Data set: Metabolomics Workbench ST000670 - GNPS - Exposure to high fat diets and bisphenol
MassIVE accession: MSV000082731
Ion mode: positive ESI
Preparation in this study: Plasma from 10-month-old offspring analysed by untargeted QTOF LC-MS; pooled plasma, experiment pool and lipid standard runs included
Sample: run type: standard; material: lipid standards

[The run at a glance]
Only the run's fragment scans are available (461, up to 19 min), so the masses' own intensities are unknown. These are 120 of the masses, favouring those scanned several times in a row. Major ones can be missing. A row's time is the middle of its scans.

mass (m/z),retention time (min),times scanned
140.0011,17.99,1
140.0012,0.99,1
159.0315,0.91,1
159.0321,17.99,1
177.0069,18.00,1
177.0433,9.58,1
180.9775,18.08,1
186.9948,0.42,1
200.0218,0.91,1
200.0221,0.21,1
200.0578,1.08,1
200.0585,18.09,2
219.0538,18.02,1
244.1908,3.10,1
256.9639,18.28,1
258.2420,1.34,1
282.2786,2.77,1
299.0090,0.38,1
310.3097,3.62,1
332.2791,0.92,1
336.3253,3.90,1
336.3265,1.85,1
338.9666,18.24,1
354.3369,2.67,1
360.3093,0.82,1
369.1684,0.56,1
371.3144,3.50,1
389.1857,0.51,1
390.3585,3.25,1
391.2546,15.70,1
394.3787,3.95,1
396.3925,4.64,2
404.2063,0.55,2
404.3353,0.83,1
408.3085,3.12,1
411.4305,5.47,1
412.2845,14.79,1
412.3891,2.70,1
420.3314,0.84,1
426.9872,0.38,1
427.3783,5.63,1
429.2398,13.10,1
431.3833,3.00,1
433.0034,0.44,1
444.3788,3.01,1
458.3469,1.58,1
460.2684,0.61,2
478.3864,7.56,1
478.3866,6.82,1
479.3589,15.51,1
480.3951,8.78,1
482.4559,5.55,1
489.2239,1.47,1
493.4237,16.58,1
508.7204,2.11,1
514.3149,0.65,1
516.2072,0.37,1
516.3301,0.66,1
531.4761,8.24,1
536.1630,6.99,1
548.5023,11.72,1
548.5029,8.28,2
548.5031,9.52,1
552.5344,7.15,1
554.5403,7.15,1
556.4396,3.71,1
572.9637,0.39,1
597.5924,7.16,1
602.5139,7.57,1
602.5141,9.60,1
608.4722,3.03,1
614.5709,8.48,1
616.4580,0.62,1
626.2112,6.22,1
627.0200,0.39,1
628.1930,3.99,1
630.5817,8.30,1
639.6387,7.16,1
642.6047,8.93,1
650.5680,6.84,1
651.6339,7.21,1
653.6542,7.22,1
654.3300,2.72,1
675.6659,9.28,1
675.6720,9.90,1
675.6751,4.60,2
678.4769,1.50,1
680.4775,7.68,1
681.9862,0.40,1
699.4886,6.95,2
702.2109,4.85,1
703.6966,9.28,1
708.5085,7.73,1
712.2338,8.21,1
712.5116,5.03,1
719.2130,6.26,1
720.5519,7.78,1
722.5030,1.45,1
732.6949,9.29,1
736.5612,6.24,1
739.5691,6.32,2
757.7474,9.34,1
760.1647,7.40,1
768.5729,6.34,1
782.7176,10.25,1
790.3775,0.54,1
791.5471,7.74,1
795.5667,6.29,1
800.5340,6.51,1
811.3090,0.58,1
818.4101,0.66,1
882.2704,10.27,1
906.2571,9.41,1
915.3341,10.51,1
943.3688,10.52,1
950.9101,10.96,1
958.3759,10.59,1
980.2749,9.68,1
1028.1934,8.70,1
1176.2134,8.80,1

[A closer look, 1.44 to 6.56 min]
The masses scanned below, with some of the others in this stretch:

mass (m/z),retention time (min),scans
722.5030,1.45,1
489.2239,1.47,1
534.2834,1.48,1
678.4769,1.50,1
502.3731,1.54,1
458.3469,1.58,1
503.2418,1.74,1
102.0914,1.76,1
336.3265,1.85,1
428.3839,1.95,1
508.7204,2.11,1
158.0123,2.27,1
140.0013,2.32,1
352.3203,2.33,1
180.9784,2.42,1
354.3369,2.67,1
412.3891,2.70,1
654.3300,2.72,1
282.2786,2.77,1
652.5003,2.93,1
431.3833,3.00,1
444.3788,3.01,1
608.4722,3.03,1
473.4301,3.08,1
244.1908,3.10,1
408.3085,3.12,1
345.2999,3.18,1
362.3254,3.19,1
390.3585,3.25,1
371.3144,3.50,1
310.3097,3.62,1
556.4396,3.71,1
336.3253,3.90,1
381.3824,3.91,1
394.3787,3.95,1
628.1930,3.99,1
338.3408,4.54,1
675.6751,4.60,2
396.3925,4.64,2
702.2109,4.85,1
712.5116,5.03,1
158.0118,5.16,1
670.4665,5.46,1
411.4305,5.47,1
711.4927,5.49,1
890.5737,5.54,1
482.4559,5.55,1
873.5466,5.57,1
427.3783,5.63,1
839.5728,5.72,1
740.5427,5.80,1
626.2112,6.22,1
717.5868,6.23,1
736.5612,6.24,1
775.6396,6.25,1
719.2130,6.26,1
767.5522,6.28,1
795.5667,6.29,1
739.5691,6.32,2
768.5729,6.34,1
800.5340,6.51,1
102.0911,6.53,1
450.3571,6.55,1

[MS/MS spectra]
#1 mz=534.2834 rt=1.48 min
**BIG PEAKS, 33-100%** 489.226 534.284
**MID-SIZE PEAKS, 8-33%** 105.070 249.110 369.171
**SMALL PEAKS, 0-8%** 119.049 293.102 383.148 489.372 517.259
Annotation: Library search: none. Ranked ion formulas (unconfirmed): C24H44N3O8S+, score 0.50; C32H40NO6+, score 0.31; C27H45NNaO6S+, score 0.10. Neutral losses: C2H7N to 489.226. Small ions: 105.070 C8H9+.

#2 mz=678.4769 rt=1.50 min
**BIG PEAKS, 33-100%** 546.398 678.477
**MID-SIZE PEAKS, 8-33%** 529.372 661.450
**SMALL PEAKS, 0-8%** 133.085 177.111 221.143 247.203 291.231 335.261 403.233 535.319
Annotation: Best ion formula, uncertain: C35H68NO11+.
Peak formulas, by exact mass: 678.477 C35H68NO11+ (precursor); 661.450 C35H65O11+; 546.398 C29H56NO8+; 529.372 C29H53O8+; 403.233 C20H35O8+; 291.231 C19H31O2+; 133.085 C6H13O3+

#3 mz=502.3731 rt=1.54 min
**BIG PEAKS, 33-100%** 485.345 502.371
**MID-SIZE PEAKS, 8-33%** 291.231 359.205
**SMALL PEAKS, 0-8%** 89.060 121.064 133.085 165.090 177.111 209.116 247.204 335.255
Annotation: C27H52NO7+; most likely C27H48O7 as [M+NH4]+. No structure assigned. Likely class: Benzene and substituted derivatives.
Chance of each structure for C27H48O7 [M+NH4]+: CCCCCCC(C)(C)c1ccc(OCCOCCOCCOCCOCCOCCO)cc1 0.13; CCCCCCCCCc1ccc(OCCOCCOCCOCCOCCOCCO)cc1 0.12; other 0.75
Peak formulas, by exact mass: 502.371 C27H52NO7+ (precursor); 485.345 C27H49O7+; 359.205 C18H31O7+; 247.204 C17H27O+; 165.090 C10H13O2+; 121.064 C8H9O+

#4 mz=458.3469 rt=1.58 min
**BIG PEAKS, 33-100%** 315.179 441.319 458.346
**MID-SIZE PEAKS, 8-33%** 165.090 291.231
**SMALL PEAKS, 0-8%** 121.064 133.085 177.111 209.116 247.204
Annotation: C25H48NO6+; most likely C25H44O6 as [M+NH4]+. No structure assigned. Likely class: Benzene and substituted derivatives.
Chance of each structure for C25H44O6 [M+NH4]+: CCCCCCC(C)(C)c1ccc(OCCOCCOCCOCCOCCO)cc1 0.50; CCCCCCCCCc1ccc(OCCOCCOCCOCCOCCO)cc1 0.06; CCC(C)CCC(CC)c1ccc(OCCOCCOCCOCCOCCO)cc1 0.04; CCCCCC(C)(CC)c1ccc(OCCOCCOCCOCCOCCO)cc1 0.04; other 0.36
Peak formulas, by exact mass: 458.346 C25H48NO6+ (precursor); 441.319 C25H45O6+; 315.179 C16H27O6+; 247.204 C17H27O+; 209.116 C12H17O3+; 165.090 C10H13O2+; 121.064 C8H9O+

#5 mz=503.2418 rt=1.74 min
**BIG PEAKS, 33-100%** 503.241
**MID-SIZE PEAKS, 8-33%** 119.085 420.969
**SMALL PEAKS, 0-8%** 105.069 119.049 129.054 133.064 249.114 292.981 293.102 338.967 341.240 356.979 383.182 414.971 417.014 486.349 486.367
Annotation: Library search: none. No confident formula. Small ions: 119.085 C9H11+, 105.069 C8H9+.

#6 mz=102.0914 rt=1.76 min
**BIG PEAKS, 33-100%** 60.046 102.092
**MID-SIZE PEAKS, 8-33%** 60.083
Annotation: Best ion formula, uncertain: C5H12NO+.

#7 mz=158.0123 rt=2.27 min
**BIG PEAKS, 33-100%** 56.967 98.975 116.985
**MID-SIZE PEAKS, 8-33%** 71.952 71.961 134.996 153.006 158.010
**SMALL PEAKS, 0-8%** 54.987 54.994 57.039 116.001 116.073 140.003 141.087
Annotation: Reads as inorganic or metal-containing ion.

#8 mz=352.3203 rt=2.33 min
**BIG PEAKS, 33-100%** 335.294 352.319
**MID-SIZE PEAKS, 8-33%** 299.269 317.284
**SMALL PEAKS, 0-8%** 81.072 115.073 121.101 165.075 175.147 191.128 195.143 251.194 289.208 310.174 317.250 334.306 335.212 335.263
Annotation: Ion formula C22H42NO2+; adduct and structure open.
Peak formulas, by exact mass: 352.319 C22H42NO2+ (precursor); 335.294 C22H39O2+; 317.284 C22H37O+; 175.147 C13H19+; 121.101 C9H13+

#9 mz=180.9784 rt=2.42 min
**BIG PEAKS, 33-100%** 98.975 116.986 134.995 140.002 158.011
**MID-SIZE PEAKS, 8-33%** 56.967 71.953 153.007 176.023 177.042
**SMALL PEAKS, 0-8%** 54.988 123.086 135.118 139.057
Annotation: Likely calcium adduct ion: CaC4H6O4Na+.

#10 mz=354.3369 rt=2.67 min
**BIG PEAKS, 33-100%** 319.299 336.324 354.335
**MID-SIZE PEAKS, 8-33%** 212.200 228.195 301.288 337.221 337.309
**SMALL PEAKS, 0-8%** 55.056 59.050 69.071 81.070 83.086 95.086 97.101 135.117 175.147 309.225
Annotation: Ion formula C22H44NO2+; adduct and structure open.
Peak formulas, by exact mass: 354.335 C22H44NO2+ (precursor); 337.309 C22H41O2+; 336.324 C22H42NO+; 319.299 C22H39O+; 301.288 C22H37+; 228.195 C13H26NO2+; 212.200 C13H26NO+; 175.147 C13H19+; 135.117 C10H15+; 97.101 C7H13+; 95.086 C7H11+; 83.086 C6H11+; 81.070 C6H9+

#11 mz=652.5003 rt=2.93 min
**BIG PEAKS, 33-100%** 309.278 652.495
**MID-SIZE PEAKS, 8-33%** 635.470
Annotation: C34H70NO10+; most likely C34H66O10 as [M+NH4]+. No structure assigned.
Chance of each structure for C34H66O10 [M+NH4]+: CCCCCCCCC=CCCCCCCCC(=O)OCCOCCOCCOCCOCCOCCOCCOCCO 0.46; other 0.54
Peak formulas, by exact mass: 652.495 C34H70NO10+ (precursor); 635.470 C34H67O10+; 309.278 C20H37O2+

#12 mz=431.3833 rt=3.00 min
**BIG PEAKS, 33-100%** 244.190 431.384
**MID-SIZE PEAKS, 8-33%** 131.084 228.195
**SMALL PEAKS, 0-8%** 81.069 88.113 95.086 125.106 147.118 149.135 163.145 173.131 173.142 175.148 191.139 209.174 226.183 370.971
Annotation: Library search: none. Ranked ion formulas (unconfirmed): C24H51N2O4+, score 0.12. Small ions: 95.086 C7H11+, 88.113 C5H14N+, 81.069 C6H9+.

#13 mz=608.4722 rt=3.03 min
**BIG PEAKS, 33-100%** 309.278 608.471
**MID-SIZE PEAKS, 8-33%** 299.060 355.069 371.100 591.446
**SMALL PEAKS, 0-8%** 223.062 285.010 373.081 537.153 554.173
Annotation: C32H66NO9+; most likely C32H62O9 as [M+NH4]+. No structure assigned. Likely class: Fatty Acyls. A better scan would help confirm this.
Chance of each structure for C32H62O9 [M+NH4]+: CCCCCCCCC=CCCCCCCCC(=O)OCCOCCOCCOCCOCCOCCOCCO (in silico) 0.15; other 0.85
Peak formulas, by exact mass: 608.471 C32H66NO9+ (precursor); 591.446 C32H63O9+; 309.278 C20H37O2+

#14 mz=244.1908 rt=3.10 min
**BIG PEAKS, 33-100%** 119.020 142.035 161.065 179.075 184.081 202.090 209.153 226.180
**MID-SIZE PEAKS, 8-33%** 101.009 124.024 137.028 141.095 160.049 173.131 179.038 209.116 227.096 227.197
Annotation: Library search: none. No confident formula. Neutral losses: H2O to 226.180, H2O + NH3 to 209.153.

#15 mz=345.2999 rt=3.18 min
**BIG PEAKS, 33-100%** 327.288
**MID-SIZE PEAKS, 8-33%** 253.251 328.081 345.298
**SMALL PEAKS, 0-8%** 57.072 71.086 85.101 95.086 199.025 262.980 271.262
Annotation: Ion formula C20H41O4+; adduct and structure open. Likely class: Glycerolipids.
Peak formulas, by exact mass: 345.298 C20H41O4+ (precursor); 327.288 C20H39O3+; 271.262 C17H35O2+; 253.251 C17H33O+

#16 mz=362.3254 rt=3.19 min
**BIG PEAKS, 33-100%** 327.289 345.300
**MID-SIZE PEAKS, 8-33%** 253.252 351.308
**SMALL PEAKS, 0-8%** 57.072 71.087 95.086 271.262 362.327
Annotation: Likely the lipid MG 17:0 (C20H40O4, [M+NH4]+).
Peak formulas, by exact mass: 362.327 C20H44NO4+ (precursor); 345.300 C20H41O4+; 327.289 C20H39O3+; 271.262 C17H35O2+; 253.252 C17H33O+

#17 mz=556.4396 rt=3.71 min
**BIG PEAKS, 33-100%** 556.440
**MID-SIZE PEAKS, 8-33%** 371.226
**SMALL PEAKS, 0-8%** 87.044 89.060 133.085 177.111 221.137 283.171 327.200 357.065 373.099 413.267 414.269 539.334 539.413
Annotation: [M+NH4]+ of C28H58O9; a weak lead is Octaethylene glycol monododecyl ether, CCCCCCCCCCCCOCCOCCOCCOCCOCCOCCOCCOCCO or something close to it.
Chance of each structure for C28H58O9 [M+NH4]+: Octaethylene glycol monododecyl ether, CCCCCCCCCCCCOCCOCCOCCOCCOCCOCCOCCOCCO 0.41; other 0.59
Peak formulas, by exact mass: 556.440 C28H62NO9+ (precursor); 539.413 C28H59O9+; 414.269 C18H40NO9+; 371.226 C16H35O9+; 327.200 C14H31O8+; 177.111 C8H17O4+; 133.085 C6H13O3+; 89.060 C4H9O2+; 87.044 C4H7O2+

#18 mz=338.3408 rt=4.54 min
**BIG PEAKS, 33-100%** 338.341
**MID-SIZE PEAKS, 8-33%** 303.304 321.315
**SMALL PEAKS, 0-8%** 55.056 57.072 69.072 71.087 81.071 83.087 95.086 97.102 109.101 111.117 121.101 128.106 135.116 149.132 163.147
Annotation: Ion formula C22H44NO+; adduct and structure open.
Peak formulas, by exact mass: 338.341 C22H44NO+ (precursor); 321.315 C22H41O+; 303.304 C22H39+; 163.147 C12H19+; 149.132 C11H17+; 135.116 C10H15+; 128.106 C7H14NO+; 121.101 C9H13+; 111.117 C8H15+; 109.101 C8H13+; 97.102 C7H13+; 95.086 C7H11+; 81.071 C6H9+

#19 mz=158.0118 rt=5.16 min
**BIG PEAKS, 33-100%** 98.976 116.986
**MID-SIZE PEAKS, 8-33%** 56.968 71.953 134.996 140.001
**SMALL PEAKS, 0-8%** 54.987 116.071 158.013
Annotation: Reads as inorganic or metal-containing ion.

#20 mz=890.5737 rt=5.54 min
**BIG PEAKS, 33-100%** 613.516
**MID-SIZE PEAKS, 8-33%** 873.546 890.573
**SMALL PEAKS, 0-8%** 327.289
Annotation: C46H85NO13P+; most likely C46H81O13P as [M+NH4]+. No structure assigned. Likely class: Glycerophospholipids.
Peak formulas, by exact mass: 890.573 C46H85NO13P+ (precursor); 873.546 C46H82O13P+; 613.516 C40H69O4+; 327.289 C20H39O3+

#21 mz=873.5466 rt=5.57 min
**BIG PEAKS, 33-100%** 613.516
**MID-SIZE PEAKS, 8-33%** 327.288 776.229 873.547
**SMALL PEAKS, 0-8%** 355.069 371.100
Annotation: Appears at about the same time as scan 20, and together they fit one molecule, C46H81O13P, as [M+NH4]+ there and [M+H]+ here. The ion is then C46H82O13P+.
Peak formulas, by exact mass: 873.547 C46H82O13P+ (precursor); 613.516 C40H69O4+; 327.288 C20H39O3+

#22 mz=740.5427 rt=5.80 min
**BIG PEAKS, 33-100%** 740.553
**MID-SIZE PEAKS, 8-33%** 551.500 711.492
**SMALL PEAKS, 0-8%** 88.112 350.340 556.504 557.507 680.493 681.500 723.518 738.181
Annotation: Formula only (level 4): ion C38H79NO10P+; adduct uncertain.
Peak formulas, by exact mass: 723.518 C38H76O10P+; 557.507 C34H70O3P+; 551.500 C35H67O4+; 350.340 C23H44NO+; 88.112 C5H14N+

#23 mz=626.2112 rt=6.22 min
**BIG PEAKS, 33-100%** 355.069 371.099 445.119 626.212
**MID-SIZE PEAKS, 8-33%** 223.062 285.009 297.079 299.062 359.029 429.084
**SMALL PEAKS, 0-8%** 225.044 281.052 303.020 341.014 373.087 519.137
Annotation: Reads as siloxane background ion.

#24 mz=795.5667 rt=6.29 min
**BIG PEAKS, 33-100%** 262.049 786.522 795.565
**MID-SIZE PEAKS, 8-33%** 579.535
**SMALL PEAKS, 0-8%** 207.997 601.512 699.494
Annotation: Best ion formula, uncertain: C44H80N2O8P+. A better scan would help confirm this.

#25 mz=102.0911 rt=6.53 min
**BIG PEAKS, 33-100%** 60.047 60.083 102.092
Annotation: Best ion formula, uncertain: C5H12NO+.

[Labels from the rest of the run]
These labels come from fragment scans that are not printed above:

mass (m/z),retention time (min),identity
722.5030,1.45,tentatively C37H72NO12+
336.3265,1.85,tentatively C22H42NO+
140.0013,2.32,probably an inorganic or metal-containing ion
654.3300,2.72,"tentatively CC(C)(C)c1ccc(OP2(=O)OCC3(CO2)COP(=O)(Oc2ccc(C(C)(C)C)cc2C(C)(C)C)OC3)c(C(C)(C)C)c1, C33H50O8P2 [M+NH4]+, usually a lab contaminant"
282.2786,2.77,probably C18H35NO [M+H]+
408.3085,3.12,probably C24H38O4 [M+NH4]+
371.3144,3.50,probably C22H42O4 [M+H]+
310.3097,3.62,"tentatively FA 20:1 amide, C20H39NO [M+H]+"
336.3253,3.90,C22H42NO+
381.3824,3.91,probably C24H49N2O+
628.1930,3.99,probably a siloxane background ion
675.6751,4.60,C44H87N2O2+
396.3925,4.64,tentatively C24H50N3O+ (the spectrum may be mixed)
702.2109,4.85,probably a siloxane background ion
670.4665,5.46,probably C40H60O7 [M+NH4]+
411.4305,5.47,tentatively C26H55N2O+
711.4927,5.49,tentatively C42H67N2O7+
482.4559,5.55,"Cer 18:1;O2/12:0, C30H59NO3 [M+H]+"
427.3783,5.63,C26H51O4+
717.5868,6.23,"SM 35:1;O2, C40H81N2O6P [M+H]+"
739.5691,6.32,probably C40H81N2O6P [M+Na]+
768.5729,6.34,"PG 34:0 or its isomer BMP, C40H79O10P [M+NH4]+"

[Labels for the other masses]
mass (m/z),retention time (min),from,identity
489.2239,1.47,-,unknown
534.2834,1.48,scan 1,unknown
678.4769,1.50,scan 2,tentatively C35H68NO11+
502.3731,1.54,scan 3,probably C27H48O7 [M+NH4]+
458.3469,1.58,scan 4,probably C25H44O6 [M+NH4]+
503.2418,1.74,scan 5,unknown
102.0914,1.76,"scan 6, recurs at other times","tentatively C5H12NO+ (perhaps background, or a peak's tail)"
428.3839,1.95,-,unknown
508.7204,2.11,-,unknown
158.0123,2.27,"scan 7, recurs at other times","probably an inorganic or metal-containing ion (perhaps background, or a peak's tail)"
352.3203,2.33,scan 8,C22H42NO2+
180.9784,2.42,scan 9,probably a calcium adduct ion
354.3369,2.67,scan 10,C22H44NO2+
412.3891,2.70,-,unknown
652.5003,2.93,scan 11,probably C34H66O10 [M+NH4]+
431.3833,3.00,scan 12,unknown
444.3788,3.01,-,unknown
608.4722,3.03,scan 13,probably C32H62O9 [M+NH4]+
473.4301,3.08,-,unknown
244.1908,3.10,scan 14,unknown
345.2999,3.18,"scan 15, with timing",probably [M+H]+ of the molecule that gives 362.3254 (likely MG 17:0)
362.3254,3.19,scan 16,"likely MG 17:0, C20H40O4 [M+NH4]+"
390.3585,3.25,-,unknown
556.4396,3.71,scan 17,"tentatively Octaethylene glycol monododecyl ether or an isomer, C28H58O9 [M+NH4]+, usually a lab contaminant"
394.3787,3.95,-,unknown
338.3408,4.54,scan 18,C22H44NO+
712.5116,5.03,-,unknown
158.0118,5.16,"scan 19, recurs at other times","probably an inorganic or metal-containing ion (perhaps background, or a peak's tail)"
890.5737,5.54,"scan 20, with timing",probably [M+NH4]+ of the molecule that gives 873.5466 (C46H81O13P)
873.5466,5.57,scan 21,probably C46H81O13P [M+H]+
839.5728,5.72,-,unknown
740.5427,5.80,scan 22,C38H79NO10P+
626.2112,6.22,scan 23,probably a siloxane background ion
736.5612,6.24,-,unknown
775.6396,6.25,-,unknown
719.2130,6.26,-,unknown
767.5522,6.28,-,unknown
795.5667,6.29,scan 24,tentatively C44H80N2O8P+
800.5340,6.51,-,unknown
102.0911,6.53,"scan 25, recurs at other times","tentatively C5H12NO+ (perhaps background, or a peak's tail)"
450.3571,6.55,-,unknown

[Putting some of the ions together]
- At 3.19 min, 2 masses probably come from one molecule, likely MG 17:0 (C20H40O4): 362.3254 [M+NH4]+ and 345.2999 [M+H]+.
- At 5.57 min, 2 masses probably come from one molecule, C46H81O13P: 873.5466 [M+H]+ and 890.5737 [M+NH4]+.